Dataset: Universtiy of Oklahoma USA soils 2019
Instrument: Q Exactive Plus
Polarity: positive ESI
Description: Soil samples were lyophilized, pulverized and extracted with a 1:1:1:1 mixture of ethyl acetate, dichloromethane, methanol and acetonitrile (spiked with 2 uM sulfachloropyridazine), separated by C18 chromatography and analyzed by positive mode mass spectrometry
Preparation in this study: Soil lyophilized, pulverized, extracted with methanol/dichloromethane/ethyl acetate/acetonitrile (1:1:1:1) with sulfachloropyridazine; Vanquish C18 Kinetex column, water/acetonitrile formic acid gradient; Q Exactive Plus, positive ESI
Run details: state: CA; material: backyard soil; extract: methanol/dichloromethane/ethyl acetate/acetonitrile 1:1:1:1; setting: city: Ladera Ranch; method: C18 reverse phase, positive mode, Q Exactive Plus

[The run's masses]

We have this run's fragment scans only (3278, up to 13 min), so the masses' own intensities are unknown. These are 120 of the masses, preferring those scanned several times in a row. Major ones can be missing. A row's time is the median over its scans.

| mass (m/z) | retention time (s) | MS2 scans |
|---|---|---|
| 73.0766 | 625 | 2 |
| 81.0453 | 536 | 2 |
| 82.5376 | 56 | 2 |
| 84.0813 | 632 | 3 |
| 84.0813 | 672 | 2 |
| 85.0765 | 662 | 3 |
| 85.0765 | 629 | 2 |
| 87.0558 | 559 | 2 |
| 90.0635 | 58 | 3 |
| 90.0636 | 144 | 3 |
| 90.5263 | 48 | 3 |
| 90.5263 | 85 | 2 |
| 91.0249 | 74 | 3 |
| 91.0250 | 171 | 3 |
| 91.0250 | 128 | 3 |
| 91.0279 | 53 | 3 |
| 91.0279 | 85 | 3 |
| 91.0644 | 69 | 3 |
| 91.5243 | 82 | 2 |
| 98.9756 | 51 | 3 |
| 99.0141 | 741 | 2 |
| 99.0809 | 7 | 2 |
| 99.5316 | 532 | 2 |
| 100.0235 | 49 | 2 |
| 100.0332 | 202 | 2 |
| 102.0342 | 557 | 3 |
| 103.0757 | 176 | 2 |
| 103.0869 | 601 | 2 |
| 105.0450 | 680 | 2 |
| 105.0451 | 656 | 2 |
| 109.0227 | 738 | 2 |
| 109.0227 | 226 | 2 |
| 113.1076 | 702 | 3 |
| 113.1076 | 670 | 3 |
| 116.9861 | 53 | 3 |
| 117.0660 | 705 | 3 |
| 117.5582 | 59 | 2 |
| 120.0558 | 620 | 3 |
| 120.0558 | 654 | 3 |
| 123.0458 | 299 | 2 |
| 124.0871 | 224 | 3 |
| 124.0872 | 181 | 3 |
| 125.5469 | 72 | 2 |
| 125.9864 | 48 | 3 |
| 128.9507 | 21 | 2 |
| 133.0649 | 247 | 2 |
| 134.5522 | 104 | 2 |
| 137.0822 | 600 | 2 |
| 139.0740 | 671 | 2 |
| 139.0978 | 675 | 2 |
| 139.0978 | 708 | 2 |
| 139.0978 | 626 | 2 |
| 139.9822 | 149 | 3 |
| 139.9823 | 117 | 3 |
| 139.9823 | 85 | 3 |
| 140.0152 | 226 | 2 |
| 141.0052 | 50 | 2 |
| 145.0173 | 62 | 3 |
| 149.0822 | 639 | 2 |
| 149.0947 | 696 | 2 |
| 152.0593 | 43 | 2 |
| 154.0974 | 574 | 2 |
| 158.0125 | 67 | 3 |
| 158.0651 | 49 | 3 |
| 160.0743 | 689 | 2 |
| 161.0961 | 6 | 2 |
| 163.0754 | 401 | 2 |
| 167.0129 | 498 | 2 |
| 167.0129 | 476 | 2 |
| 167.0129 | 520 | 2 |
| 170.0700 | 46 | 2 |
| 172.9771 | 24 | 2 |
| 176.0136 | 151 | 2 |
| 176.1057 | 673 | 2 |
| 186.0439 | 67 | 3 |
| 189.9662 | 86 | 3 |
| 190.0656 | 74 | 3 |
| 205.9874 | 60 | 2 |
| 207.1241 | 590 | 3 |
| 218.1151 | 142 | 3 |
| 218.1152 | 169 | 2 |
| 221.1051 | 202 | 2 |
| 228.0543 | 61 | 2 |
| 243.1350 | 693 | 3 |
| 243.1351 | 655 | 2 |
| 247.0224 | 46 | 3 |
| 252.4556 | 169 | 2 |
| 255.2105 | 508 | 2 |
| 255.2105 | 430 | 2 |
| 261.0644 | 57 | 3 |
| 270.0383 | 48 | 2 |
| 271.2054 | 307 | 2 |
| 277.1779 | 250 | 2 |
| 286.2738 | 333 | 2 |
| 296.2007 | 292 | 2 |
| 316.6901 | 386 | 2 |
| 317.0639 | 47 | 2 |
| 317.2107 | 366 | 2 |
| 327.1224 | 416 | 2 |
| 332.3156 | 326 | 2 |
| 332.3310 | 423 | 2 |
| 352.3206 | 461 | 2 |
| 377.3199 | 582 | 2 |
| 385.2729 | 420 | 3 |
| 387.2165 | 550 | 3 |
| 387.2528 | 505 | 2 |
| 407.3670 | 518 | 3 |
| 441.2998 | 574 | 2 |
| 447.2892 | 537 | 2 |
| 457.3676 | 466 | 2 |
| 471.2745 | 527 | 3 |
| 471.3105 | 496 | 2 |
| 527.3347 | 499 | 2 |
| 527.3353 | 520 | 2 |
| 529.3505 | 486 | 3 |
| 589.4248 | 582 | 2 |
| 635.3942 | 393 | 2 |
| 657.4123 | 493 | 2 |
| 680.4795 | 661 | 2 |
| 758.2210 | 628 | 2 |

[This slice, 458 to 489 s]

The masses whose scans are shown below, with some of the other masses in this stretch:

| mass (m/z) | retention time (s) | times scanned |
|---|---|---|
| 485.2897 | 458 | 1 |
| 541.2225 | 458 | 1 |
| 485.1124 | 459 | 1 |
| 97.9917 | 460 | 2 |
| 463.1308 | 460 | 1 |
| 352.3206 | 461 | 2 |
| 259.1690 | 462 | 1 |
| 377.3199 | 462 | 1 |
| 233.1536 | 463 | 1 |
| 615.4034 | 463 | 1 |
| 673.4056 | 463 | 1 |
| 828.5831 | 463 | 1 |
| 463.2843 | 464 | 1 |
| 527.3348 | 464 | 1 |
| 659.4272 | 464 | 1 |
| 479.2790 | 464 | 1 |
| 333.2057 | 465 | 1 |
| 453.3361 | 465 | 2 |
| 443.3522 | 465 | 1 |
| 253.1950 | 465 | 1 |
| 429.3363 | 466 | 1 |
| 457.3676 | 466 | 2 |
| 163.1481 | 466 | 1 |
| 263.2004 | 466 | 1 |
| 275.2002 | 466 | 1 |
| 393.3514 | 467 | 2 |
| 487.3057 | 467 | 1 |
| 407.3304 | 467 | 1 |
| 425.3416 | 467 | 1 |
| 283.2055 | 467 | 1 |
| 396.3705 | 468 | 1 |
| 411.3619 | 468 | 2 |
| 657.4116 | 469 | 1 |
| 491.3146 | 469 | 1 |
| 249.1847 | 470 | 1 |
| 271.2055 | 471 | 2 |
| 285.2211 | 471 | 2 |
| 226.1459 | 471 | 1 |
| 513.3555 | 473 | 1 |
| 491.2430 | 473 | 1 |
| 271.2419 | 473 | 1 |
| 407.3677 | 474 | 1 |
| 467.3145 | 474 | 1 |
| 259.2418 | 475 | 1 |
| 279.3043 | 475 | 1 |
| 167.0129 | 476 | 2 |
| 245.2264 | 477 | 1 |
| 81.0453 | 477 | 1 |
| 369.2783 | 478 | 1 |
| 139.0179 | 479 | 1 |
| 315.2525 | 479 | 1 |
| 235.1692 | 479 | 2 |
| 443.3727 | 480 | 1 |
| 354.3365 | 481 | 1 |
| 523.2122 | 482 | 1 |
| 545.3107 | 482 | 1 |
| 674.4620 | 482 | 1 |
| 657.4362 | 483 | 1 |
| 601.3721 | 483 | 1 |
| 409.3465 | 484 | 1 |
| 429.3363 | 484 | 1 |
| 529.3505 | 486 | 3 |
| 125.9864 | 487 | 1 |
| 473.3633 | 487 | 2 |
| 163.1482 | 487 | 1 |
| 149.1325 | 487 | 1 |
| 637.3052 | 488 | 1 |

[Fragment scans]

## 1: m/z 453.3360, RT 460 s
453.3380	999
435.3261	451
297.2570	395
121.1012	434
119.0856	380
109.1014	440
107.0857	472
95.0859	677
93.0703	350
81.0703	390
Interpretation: The ion is C30H45O3+. Class: Prenol lipids.
Peak formulas, by exact mass: m/z 81.0703 C6H9+ | m/z 93.0703 C7H9+ | m/z 95.0859 C7H11+ | m/z 107.0857 C8H11+ | m/z 109.1014 C8H13+ | m/z 119.0856 C9H11+ | m/z 121.1012 C9H13+ | m/z 297.2570 C22H33+ (loss of C8H12O3) | m/z 435.3261 C30H43O2+ (loss of H2O) | m/z 453.3380 C30H45O3+ (precursor)

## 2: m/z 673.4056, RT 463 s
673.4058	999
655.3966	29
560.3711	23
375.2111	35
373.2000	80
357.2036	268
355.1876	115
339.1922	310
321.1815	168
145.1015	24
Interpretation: C40H58NaO7+; most likely C40H58O7 as [M+Na]+. No structure assigned.
Peak formulas, by exact mass: m/z 145.1015 C11H13+ | m/z 339.1922 C20H28NaO3+ | m/z 355.1876 C20H28NaO4+ | m/z 357.2036 C20H30NaO4+ | m/z 655.3966 C40H56NaO6+ (loss of H2O) | m/z 673.4058 C40H58NaO7+ (precursor)
Structure candidates for C40H58O7 [M+Na]+, most likely first: CC1=CC2OC(OOC3OC4C=C(C)CCC=C(C)CCC5OC5(C)CC(O)C4=C3C)C(C)=C2CCC2(C)OC2CCC(C)=CCC1 (in silico), p=4% | CC1=CC2OC(OOC3OC4C=C(CO)CCC=C(C)CCC5OC5(C)CCC4=C3C)C(C)=C2CCC2(C)OC2CCC(C)=CCC1 (in silico), p=3% | CC1=CC2OC(OOC3OC4C=C(C)CC(O)C=C(C)CCC5OC5(C)CCC4=C3C)C(C)=C2CCC2(C)OC2CCC(C)=CCC1 (in silico), p=3% | other, p=90%

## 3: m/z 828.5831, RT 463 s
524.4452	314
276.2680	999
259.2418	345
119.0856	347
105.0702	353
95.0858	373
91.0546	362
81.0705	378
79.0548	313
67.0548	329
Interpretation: Small ions: 119.0856 C9H11+, 105.0702 C8H9+, 95.0858 C7H11+, 91.0546 C7H7+, 81.0705 C6H9+, 79.0548 C6H7+, 67.0548 C5H7+.

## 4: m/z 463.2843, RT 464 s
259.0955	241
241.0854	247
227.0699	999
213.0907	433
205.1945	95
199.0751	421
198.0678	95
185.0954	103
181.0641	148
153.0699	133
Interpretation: Not annotated.

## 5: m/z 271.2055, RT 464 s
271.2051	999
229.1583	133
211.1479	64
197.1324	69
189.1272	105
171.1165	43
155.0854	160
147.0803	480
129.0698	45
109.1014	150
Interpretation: C19H27O+; most likely C19H26O as [M+H]+. No structure assigned.
Peak formulas, by exact mass: m/z 109.1014 C8H13+ (loss of C11H14O) | m/z 129.0698 C10H9+ (loss of C9H18O) | m/z 147.0803 C10H11O+ (loss of C9H16) | m/z 155.0854 C12H11+ (loss of C7H16O) | m/z 171.1165 C13H15+ (loss of C6H12O) | m/z 189.1272 C13H17O+ (loss of C6H10) | m/z 197.1324 C15H17+ (loss of C4H10O) | m/z 211.1479 C16H19+ (loss of C3H8O) | m/z 229.1583 C16H21O+ (loss of C3H6) | m/z 271.2051 C19H27O+ (precursor)
Structure candidates for C19H26O [M+H]+, most likely first: CC(C)c1ccc2c(c1)C(=O)CC1C(C)CCCC21C (in silico), p=18% | 1,1,4a-trimethyl-7-propan-2-yl-3,4-dihydro-2H-fluoren-9-ol, CC(C)c1ccc2c(c1)C(O)=C1C(C)(C)CCCC12C, p=5% | other, p=77%

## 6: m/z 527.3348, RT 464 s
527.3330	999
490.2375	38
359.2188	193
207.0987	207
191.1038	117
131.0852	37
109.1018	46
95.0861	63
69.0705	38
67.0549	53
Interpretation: C30H48NaO6+; most likely C30H48O6 as [M+Na]+. No structure assigned.
Peak formulas, by exact mass: m/z 67.0549 C5H7+ | m/z 69.0705 C5H9+ | m/z 95.0861 C7H11+ | m/z 109.1018 C8H13+ | m/z 131.0852 C10H11+ | m/z 191.1038 C10H16NaO2+ | m/z 207.0987 C10H16NaO3+ | m/z 359.2188 C20H32NaO4+ (loss of C10H16O2) | m/z 527.3330 C30H48NaO6+ (precursor)

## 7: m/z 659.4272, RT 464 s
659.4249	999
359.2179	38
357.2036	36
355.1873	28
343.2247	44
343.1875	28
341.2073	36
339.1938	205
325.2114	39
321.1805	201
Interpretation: Unassigned.

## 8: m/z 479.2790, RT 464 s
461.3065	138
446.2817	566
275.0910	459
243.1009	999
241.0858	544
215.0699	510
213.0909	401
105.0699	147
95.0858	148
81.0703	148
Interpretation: Tentative composition C30H39O5+.
Peak formulas, by exact mass: m/z 81.0703 C6H9+ | m/z 95.0858 C7H11+ | m/z 105.0699 C8H9+ | m/z 213.0909 C14H13O2+ | m/z 215.0699 C13H11O3+ | m/z 241.0858 C15H13O3+ | m/z 275.0910 C15H15O5+

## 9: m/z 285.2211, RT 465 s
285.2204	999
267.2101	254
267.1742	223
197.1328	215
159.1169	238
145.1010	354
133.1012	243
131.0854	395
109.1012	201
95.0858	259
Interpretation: Tentative composition C20H29O+. A better scan would help confirm this.
Peak formulas, by exact mass: m/z 95.0858 C7H11+ (loss of C13H18O) | m/z 109.1012 C8H13+ (loss of C12H16O) | m/z 131.0854 C10H11+ (loss of C10H18O) | m/z 133.1012 C10H13+ (loss of C10H16O) | m/z 145.1010 C11H13+ (loss of C9H16O) | m/z 159.1169 C12H15+ (loss of C8H14O) | m/z 197.1328 C15H17+ (loss of C5H12O) | m/z 267.2101 C20H27+ (loss of H2O) | m/z 285.2204 C20H29O+ (precursor)

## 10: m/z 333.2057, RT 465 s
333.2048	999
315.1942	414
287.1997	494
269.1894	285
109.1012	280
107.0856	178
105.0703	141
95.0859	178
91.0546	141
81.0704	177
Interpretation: C20H29O4+; most likely C20H28O4 as [M+H]+. No structure assigned.
Peak formulas, by exact mass: m/z 81.0704 C6H9+ | m/z 91.0546 C7H7+ | m/z 95.0859 C7H11+ | m/z 105.0703 C8H9+ | m/z 107.0856 C8H11+ | m/z 109.1012 C8H13+ | m/z 269.1894 C19H25O+ (loss of CH2O2 + H2O) | m/z 333.2048 C20H29O4+ (precursor)

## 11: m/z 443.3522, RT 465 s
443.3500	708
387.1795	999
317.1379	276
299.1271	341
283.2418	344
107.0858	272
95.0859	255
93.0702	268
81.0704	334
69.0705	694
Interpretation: The ion is C29H47O3+.
Peak formulas, by exact mass: m/z 69.0705 C5H9+ | m/z 81.0704 C6H9+ | m/z 93.0702 C7H9+ | m/z 95.0859 C7H11+ | m/z 107.0858 C8H11+ | m/z 283.2418 C21H31+ (loss of C8H16O3) | m/z 443.3500 C29H47O3+ (precursor)

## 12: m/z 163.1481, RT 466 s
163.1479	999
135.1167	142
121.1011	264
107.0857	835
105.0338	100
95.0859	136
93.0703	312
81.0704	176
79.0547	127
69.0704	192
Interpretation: The ion is C12H19+.
Peak formulas, by exact mass: m/z 69.0704 C5H9+ (loss of C7H10) | m/z 79.0547 C6H7+ (loss of C6H12) | m/z 81.0704 C6H9+ (loss of C6H10) | m/z 93.0703 C7H9+ (loss of C5H10) | m/z 95.0859 C7H11+ (loss of C5H8) | m/z 107.0857 C8H11+ (loss of C4H8) | m/z 121.1011 C9H13+ (loss of C3H6) | m/z 135.1167 C10H15+ (loss of C2H4) | m/z 163.1479 C12H19+ (precursor)

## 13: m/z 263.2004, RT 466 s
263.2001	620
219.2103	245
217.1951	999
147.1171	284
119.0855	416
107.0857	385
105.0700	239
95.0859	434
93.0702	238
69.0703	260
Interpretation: The ion is C17H27O2+.
Peak formulas, by exact mass: m/z 69.0703 C5H9+ (loss of C12H18O2) | m/z 93.0702 C7H9+ (loss of C10H18O2) | m/z 95.0859 C7H11+ (loss of C10H16O2) | m/z 105.0700 C8H9+ (loss of C9H18O2) | m/z 107.0857 C8H11+ (loss of C9H16O2) | m/z 119.0855 C9H11+ (loss of C8H16O2) | m/z 147.1171 C11H15+ (loss of C6H12O2) | m/z 217.1951 C16H25+ (loss of CH2O2) | m/z 219.2103 C16H27+ (loss of CO2) | m/z 263.2001 C17H27O2+ (precursor)

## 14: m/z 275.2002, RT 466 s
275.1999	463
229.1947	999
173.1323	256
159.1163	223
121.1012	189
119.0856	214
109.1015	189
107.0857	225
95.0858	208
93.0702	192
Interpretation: The ion is C18H27O2+.
Peak formulas, by exact mass: m/z 93.0702 C7H9+ (loss of C11H18O2) | m/z 95.0858 C7H11+ (loss of C11H16O2) | m/z 107.0857 C8H11+ (loss of C10H16O2) | m/z 109.1015 C8H13+ (loss of C10H14O2) | m/z 119.0856 C9H11+ (loss of C9H16O2) | m/z 121.1012 C9H13+ (loss of C9H14O2) | m/z 159.1163 C12H15+ (loss of C6H12O2) | m/z 173.1323 C13H17+ (loss of C5H10O2) | m/z 229.1947 C17H25+ (loss of CH2O2) | m/z 275.1999 C18H27O2+ (precursor)

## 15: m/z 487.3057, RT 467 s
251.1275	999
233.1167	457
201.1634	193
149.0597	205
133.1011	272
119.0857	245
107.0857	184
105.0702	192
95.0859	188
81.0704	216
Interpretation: The ion is C29H43O6+.
Peak formulas, by exact mass: m/z 81.0704 C6H9+ | m/z 95.0859 C7H11+ | m/z 105.0702 C8H9+ | m/z 107.0857 C8H11+ | m/z 119.0857 C9H11+ | m/z 133.1011 C10H13+ | m/z 149.0597 C9H9O2+ | m/z 201.1634 C15H21+ | m/z 233.1167 C14H17O3+ | m/z 251.1275 C14H19O4+

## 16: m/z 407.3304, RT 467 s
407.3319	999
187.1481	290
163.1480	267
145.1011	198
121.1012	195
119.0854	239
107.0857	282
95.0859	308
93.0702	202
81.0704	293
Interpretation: The ion is C29H43O+.
Peak formulas, by exact mass: m/z 81.0704 C6H9+ | m/z 93.0702 C7H9+ | m/z 95.0859 C7H11+ | m/z 107.0857 C8H11+ | m/z 119.0854 C9H11+ | m/z 121.1012 C9H13+ | m/z 145.1011 C11H13+ | m/z 163.1480 C12H19+ | m/z 187.1481 C14H19+ | m/z 407.3319 C29H43O+ (precursor)

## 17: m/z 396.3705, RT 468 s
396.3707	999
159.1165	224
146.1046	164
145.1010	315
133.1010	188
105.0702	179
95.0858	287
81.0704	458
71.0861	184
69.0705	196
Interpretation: C29H47+; most likely C29H50O2 as [M+H-2H2O]+. No structure assigned. What was isolated is the M+1 isotope of that ion.

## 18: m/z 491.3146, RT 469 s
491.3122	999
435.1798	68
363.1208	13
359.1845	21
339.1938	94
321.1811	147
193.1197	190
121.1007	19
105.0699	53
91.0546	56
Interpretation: Small ions: 121.1007 C9H13+, 105.0699 C8H9+, 91.0546 C7H7+.

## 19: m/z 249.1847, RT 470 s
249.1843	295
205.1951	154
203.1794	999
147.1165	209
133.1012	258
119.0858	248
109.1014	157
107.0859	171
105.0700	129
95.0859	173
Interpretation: The ion is C16H25O2+.
Peak formulas, by exact mass: m/z 95.0859 C7H11+ (loss of C9H14O2) | m/z 105.0700 C8H9+ (loss of C8H16O2) | m/z 107.0859 C8H11+ (loss of C8H14O2) | m/z 109.1014 C8H13+ (loss of C8H12O2) | m/z 119.0858 C9H11+ (loss of C7H14O2) | m/z 133.1012 C10H13+ (loss of C6H12O2) | m/z 147.1165 C11H15+ (loss of C5H10O2) | m/z 203.1794 C15H23+ (loss of CH2O2) | m/z 205.1951 C15H25+ (loss of CO2) | m/z 249.1843 C16H25O2+ (precursor)

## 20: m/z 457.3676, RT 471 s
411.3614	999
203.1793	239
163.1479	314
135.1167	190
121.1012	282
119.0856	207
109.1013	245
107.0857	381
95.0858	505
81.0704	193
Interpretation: C30H49O3+; most likely C30H48O3 as [M+H]+. No structure assigned. Class: Prenol lipids.
Peak formulas, by exact mass: m/z 81.0704 C6H9+ | m/z 95.0858 C7H11+ | m/z 107.0857 C8H11+ | m/z 109.1013 C8H13+ | m/z 119.0856 C9H11+ | m/z 121.1012 C9H13+ | m/z 135.1167 C10H15+ | m/z 163.1479 C12H19+ | m/z 203.1793 C15H23+ | m/z 411.3614 C29H47O+ (loss of CH2O2)

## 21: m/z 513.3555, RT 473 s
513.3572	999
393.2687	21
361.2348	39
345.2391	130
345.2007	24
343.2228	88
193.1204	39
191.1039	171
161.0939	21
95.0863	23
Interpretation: C30H50NaO5+; most likely C30H50O5 as [M+Na]+. No structure assigned.
Peak formulas, by exact mass: m/z 95.0863 C7H11+ | m/z 161.0939 C9H14NaO+ | m/z 191.1039 C10H16NaO2+ | m/z 193.1204 C10H18NaO2+ | m/z 345.2391 C20H34NaO3+ (loss of C10H16O2) | m/z 361.2348 C20H34NaO4+ (loss of C10H16O) | m/z 513.3572 C30H50NaO5+ (precursor)

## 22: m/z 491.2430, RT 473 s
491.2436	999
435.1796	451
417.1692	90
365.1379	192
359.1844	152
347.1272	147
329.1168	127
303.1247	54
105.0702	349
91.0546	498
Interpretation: Tentative composition C30H35O6+.
Peak formulas, by exact mass: m/z 91.0546 C7H7+ | m/z 105.0702 C8H9+ | m/z 329.1168 C22H17O3+ (loss of C8H18O3) | m/z 347.1272 C22H19O4+ (loss of C8H16O2) | m/z 359.1844 C21H27O5+ (loss of C9H8O) | m/z 365.1379 C22H21O5+ (loss of C8H14O) | m/z 417.1692 C26H25O5+ (loss of C4H10O) | m/z 435.1796 C26H27O6+ (loss of C4H8) | m/z 491.2436 C30H35O6+ (precursor)
Structure candidates for C30H34O6 [M+H]+, most likely first: CC(C)CC1C2=C(Oc3c(C(=O)CCc4ccccc4)c(O)cc(O)c31)C(C)(C)C(=O)C(C)(C)C2=O, p=28% | CC(C)CC1C2=C(Oc3cc(O)c(C(=O)CCc4ccccc4)c(O)c31)C(C)(C)C(=O)C(C)(C)C2=O, p=12% | other, p=60%

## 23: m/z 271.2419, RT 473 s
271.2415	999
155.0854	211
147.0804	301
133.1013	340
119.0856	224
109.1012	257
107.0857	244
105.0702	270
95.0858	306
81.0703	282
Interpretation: The ion is C20H31+.
Peak formulas, by exact mass: m/z 81.0703 C6H9+ (loss of C14H22) | m/z 95.0858 C7H11+ (loss of C13H20) | m/z 105.0702 C8H9+ (loss of C12H22) | m/z 107.0857 C8H11+ (loss of C12H20) | m/z 109.1012 C8H13+ (loss of C12H18) | m/z 119.0856 C9H11+ (loss of C11H20) | m/z 133.1013 C10H13+ (loss of C10H18) | m/z 271.2415 C20H31+ (precursor)

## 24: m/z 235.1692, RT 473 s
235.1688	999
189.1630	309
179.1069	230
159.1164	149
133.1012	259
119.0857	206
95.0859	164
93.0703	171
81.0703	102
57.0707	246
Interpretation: C15H23O2+; most likely C15H22O2 as [M+H]+. No structure assigned.
Peak formulas, by exact mass: m/z 57.0707 C4H9+ (loss of C11H14O2) | m/z 81.0703 C6H9+ (loss of C9H14O2) | m/z 93.0703 C7H9+ (loss of C8H14O2) | m/z 95.0859 C7H11+ (loss of C8H12O2) | m/z 119.0857 C9H11+ (loss of C6H12O2) | m/z 133.1012 C10H13+ (loss of C5H10O2) | m/z 159.1164 C12H15+ (loss of C3H8O2) | m/z 179.1069 C11H15O2+ (loss of C4H8) | m/z 235.1688 C15H23O2+ (precursor)

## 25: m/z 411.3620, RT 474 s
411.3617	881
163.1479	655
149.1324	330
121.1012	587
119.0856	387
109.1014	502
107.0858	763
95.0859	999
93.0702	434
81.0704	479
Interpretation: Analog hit: Katonic acid methyl ester | COC(=O)C1(C)CCC2(C)CCC3(C)C(=CCC4C5(C)CCC(O)C(C)(C)C5CCC43C)C2C1 | [M+H-H2O]+ | delta -42.0106 | -C2H2O. Ion formula C29H47O+.
Peak formulas, by exact mass: m/z 81.0704 C6H9+ | m/z 93.0702 C7H9+ | m/z 95.0859 C7H11+ | m/z 107.0858 C8H11+ | m/z 109.1014 C8H13+ | m/z 119.0856 C9H11+ | m/z 121.1012 C9H13+ | m/z 149.1324 C11H17+ | m/z 163.1479 C12H19+ | m/z 411.3617 C29H47O+ (precursor)

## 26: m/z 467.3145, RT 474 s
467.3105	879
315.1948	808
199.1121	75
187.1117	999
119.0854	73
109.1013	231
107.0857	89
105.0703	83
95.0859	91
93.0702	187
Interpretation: Tentative formulas, best first: C30H43O4+, score 0.69; C23H48O7P+, score 0.24. Assuming C30H43O4+: peaks explained: 315.1948 C20H27O3+, 199.1121 C14H15O+, 187.1117 C13H15O+, 119.0854 C9H11+, 109.1013 C8H13+, 107.0857 C8H11+, 105.0703 C8H9+, 95.0859 C7H11+, 93.0702 C7H9+.

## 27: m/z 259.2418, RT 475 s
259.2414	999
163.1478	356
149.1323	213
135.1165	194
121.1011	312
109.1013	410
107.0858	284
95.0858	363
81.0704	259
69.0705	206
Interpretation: The ion is C19H31+.
Peak formulas, by exact mass: m/z 69.0705 C5H9+ (loss of C14H22) | m/z 81.0704 C6H9+ (loss of C13H22) | m/z 95.0858 C7H11+ (loss of C12H20) | m/z 107.0858 C8H11+ (loss of C11H20) | m/z 109.1013 C8H13+ (loss of C11H18) | m/z 121.1011 C9H13+ (loss of C10H18) | m/z 135.1165 C10H15+ (loss of C9H16) | m/z 149.1323 C11H17+ (loss of C8H14) | m/z 163.1478 C12H19+ (loss of C7H12) | m/z 259.2414 C19H31+ (precursor)

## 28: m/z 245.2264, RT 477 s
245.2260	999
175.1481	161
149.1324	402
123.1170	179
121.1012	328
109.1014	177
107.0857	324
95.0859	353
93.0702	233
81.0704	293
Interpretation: The ion is C18H29+.
Peak formulas, by exact mass: m/z 81.0704 C6H9+ (loss of C12H20) | m/z 93.0702 C7H9+ (loss of C11H20) | m/z 95.0859 C7H11+ (loss of C11H18) | m/z 107.0857 C8H11+ (loss of C10H18) | m/z 109.1014 C8H13+ (loss of C10H16) | m/z 121.1012 C9H13+ (loss of C9H16) | m/z 123.1170 C9H15+ (loss of C9H14) | m/z 149.1324 C11H17+ (loss of C7H12) | m/z 175.1481 C13H19+ (loss of C5H10) | m/z 245.2260 C18H29+ (precursor)

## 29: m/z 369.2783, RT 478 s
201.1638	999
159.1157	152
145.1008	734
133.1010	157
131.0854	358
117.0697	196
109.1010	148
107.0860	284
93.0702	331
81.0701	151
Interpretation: The ion is C25H37O2+.
Peak formulas, by exact mass: m/z 81.0701 C6H9+ | m/z 93.0702 C7H9+ | m/z 107.0860 C8H11+ | m/z 109.1010 C8H13+ | m/z 117.0697 C9H9+ | m/z 131.0854 C10H11+ | m/z 133.1010 C10H13+ | m/z 145.1008 C11H13+ | m/z 201.1638 C15H21+ (loss of C10H16O2)

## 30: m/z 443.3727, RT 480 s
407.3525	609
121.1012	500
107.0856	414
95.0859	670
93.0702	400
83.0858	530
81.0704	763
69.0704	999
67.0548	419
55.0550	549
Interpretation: Tentative composition C26H51O5+.
Peak formulas, by exact mass: m/z 55.0550 C4H7+ | m/z 67.0548 C5H7+ | m/z 69.0704 C5H9+ | m/z 81.0704 C6H9+ | m/z 83.0858 C6H11+ | m/z 93.0702 C7H9+ | m/z 95.0859 C7H11+ | m/z 107.0856 C8H11+ | m/z 121.1012 C9H13+ | m/z 407.3525 C26H47O3+ (loss of 2 H2O)

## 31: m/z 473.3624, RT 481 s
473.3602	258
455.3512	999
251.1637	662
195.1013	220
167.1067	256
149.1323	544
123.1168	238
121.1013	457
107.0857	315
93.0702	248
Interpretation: Level 3: related to the [M+H-H2O]+ ion of Asiatic Acid, CC1CCC2(C(=O)O)CCC3(C)C(=CCC4C5(C)CC(O)C(O)C(C)(CO)C5CCC43C)C2C1C, with +H2 (+2.0157 Da). That gives C30H49O4+. Suggests two more hydrogens (a reduced form). The formula is firmer than the structure.
Peak formulas, by exact mass: m/z 93.0702 C7H9+ | m/z 107.0857 C8H11+ | m/z 121.1013 C9H13+ | m/z 123.1168 C9H15+ | m/z 149.1323 C11H17+ | m/z 167.1067 C10H15O2+ | m/z 195.1013 C11H15O3+ | m/z 251.1637 C15H23O3+ | m/z 455.3512 C30H47O3+ (loss of H2O) | m/z 473.3602 C30H49O4+ (precursor)

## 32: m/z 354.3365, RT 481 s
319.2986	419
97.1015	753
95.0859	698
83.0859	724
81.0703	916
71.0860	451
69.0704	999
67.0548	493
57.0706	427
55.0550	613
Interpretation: The ion is C22H44NO2+.
Peak formulas, by exact mass: m/z 55.0550 C4H7+ | m/z 57.0706 C4H9+ | m/z 67.0548 C5H7+ | m/z 69.0704 C5H9+ | m/z 71.0860 C5H11+ | m/z 81.0703 C6H9+ | m/z 83.0859 C6H11+ | m/z 95.0859 C7H11+ | m/z 97.1015 C7H13+

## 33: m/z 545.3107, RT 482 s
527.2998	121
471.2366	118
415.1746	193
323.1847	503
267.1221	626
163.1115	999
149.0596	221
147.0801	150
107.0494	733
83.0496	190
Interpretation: The ion is C31H45O8+.
Peak formulas, by exact mass: m/z 83.0496 C5H7O+ | m/z 107.0494 C7H7O+ | m/z 147.0801 C10H11O+ | m/z 149.0596 C9H9O2+ | m/z 163.1115 C11H15O+ | m/z 267.1221 C14H19O5+ | m/z 323.1847 C18H27O5+ | m/z 415.1746 C23H27O7+ (loss of C8H18O) | m/z 471.2366 C27H35O7+ (loss of C4H10O) | m/z 527.2998 C31H43O7+ (loss of H2O)

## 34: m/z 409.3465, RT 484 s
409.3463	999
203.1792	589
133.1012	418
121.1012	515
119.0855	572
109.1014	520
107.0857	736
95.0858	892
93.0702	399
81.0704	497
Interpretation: Level 3: related to the [M+H-H2O]+ ion of Dipterocarpol, CC(C)=CCCC(C)(O)C1CCC2(C)C1CCC1C3(C)CCC(=O)C(C)(C)C3CCC12C, with -CH4 (-16.0313 Da). Ion formula C29H45O+. The formula is firmer than the structure.
Peak formulas, by exact mass: m/z 81.0704 C6H9+ | m/z 93.0702 C7H9+ | m/z 95.0858 C7H11+ | m/z 107.0857 C8H11+ | m/z 109.1014 C8H13+ | m/z 119.0855 C9H11+ | m/z 121.1012 C9H13+ | m/z 133.1012 C10H13+ | m/z 203.1792 C15H23+ | m/z 409.3463 C29H45O+ (precursor)

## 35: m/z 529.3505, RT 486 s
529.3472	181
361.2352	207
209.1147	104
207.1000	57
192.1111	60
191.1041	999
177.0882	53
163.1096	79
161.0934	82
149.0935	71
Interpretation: C30H50NaO6+; most likely C30H50O6 as [M+Na]+. No structure assigned. Class: Prenol lipids.
Peak formulas, by exact mass: m/z 149.0935 C8H14NaO+ | m/z 161.0934 C9H14NaO+ | m/z 163.1096 C9H16NaO+ | m/z 177.0882 C9H14NaO2+ | m/z 191.1041 C10H16NaO2+ | m/z 207.1000 C10H16NaO3+ | m/z 209.1147 C10H18NaO3+ | m/z 361.2352 C20H34NaO4+ (loss of C10H16O2) | m/z 529.3472 C30H50NaO6+ (precursor)

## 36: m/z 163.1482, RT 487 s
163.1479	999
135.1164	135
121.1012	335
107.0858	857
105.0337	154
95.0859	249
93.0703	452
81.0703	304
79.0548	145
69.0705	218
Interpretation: The ion is C12H19+.
Peak formulas, by exact mass: m/z 69.0705 C5H9+ (loss of C7H10) | m/z 79.0548 C6H7+ (loss of C6H12) | m/z 81.0703 C6H9+ (loss of C6H10) | m/z 93.0703 C7H9+ (loss of C5H10) | m/z 95.0859 C7H11+ (loss of C5H8) | m/z 107.0858 C8H11+ (loss of C4H8) | m/z 121.1012 C9H13+ (loss of C3H6) | m/z 135.1164 C10H15+ (loss of C2H4) | m/z 163.1479 C12H19+ (precursor)

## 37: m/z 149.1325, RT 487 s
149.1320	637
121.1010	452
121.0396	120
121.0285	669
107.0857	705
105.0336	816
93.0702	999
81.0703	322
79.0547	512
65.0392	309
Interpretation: The ion is C11H17+.
Peak formulas, by exact mass: m/z 65.0392 C5H5+ (loss of C6H12) | m/z 79.0547 C6H7+ (loss of C5H10) | m/z 81.0703 C6H9+ (loss of C5H8) | m/z 93.0702 C7H9+ (loss of C4H8) | m/z 107.0857 C8H11+ (loss of C3H6) | m/z 121.1010 C9H13+ (loss of C2H4) | m/z 149.1320 C11H17+ (precursor)

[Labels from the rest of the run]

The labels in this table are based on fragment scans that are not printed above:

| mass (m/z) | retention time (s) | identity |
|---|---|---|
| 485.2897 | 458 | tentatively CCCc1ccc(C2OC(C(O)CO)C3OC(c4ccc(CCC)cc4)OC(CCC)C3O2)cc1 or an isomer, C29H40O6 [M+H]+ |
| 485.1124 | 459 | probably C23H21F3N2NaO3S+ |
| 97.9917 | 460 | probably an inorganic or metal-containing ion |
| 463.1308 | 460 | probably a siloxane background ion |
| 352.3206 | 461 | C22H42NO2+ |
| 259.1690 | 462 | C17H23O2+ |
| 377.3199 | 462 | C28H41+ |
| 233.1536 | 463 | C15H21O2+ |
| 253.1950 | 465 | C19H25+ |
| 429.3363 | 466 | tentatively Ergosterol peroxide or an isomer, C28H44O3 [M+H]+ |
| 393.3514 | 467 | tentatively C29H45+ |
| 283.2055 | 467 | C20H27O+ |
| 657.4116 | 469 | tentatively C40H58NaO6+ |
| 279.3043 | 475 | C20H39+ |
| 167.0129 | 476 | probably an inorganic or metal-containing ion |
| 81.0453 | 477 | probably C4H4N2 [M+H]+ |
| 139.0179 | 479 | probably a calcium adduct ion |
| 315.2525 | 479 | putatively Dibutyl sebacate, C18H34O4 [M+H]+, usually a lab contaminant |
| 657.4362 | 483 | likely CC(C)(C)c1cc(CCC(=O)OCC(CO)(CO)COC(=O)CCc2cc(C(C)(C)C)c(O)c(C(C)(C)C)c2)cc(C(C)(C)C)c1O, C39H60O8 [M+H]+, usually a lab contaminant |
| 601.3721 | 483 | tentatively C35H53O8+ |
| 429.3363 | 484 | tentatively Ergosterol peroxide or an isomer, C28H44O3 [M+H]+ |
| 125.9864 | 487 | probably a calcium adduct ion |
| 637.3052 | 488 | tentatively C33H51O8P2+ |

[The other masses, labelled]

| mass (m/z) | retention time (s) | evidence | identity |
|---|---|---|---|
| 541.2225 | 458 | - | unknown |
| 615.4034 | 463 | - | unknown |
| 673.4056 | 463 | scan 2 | probably C40H58O7 [M+Na]+ |
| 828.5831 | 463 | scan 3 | unknown |
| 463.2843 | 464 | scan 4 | unknown |
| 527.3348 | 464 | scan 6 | probably C30H48O6 [M+Na]+ |
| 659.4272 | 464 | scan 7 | unknown |
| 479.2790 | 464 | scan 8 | tentatively C30H39O5+ |
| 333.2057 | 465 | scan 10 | probably C20H28O4 [M+H]+ |
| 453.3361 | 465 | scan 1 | C30H45O3+ |
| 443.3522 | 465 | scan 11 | C29H47O3+ |
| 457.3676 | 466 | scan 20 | probably C30H48O3 [M+H]+ |
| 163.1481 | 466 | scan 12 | C12H19+ |
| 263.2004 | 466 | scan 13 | C17H27O2+ |
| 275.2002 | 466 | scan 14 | C18H27O2+ |
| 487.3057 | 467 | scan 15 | C29H43O6+ |
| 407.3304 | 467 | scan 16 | C29H43O+ |
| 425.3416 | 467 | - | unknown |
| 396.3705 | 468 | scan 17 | perhaps an isotope peak of C29H47+ |
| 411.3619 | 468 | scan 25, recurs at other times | C29H47O+ (perhaps background, or a peak's tail) |
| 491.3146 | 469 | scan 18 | unknown |
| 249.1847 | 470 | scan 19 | C16H25O2+ |
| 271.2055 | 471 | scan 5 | probably C19H26O [M+H]+ |
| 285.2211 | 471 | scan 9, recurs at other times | tentatively C20H29O+ (perhaps background, or a peak's tail) |
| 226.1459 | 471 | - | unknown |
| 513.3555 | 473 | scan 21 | probably C30H50O5 [M+Na]+ |
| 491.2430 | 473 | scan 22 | tentatively C30H35O6+ |
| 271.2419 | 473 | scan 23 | C20H31+ |
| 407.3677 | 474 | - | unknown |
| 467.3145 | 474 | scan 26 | unknown |
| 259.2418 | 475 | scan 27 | C19H31+ |
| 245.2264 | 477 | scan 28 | C18H29+ |
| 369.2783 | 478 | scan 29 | C25H37O2+ |
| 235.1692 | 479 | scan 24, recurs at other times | probably C15H22O2 [M+H]+ (perhaps background, or a peak's tail) |
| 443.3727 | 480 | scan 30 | tentatively C26H51O5+ |
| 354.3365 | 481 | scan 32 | C22H44NO2+ |
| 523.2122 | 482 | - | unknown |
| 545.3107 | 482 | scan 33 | C31H45O8+ |
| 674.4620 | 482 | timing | probably [M+NH4]+ of the molecule that gives 657.4362 (C39H60O8), usually a lab contaminant |
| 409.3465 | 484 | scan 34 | C29H45O+ |
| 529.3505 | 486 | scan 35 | probably C30H50O6 [M+Na]+ |
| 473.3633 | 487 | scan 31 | C30H49O4+ |
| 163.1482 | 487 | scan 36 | C12H19+ |
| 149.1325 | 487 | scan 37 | C11H17+ |

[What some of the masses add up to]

- At 483 s, 2 masses probably come from one molecule, likely CC(C)(C)c1cc(CCC(=O)OCC(CO)(CO)COC(=O)CCc2cc(C(C)(C)C)c(O)c(C(C)(C)C)c2)cc(C(C)(C)C)c1O (C39H60O8), usually a lab contaminant: 657.4362 [M+H]+ and 674.4620 [M+NH4]+.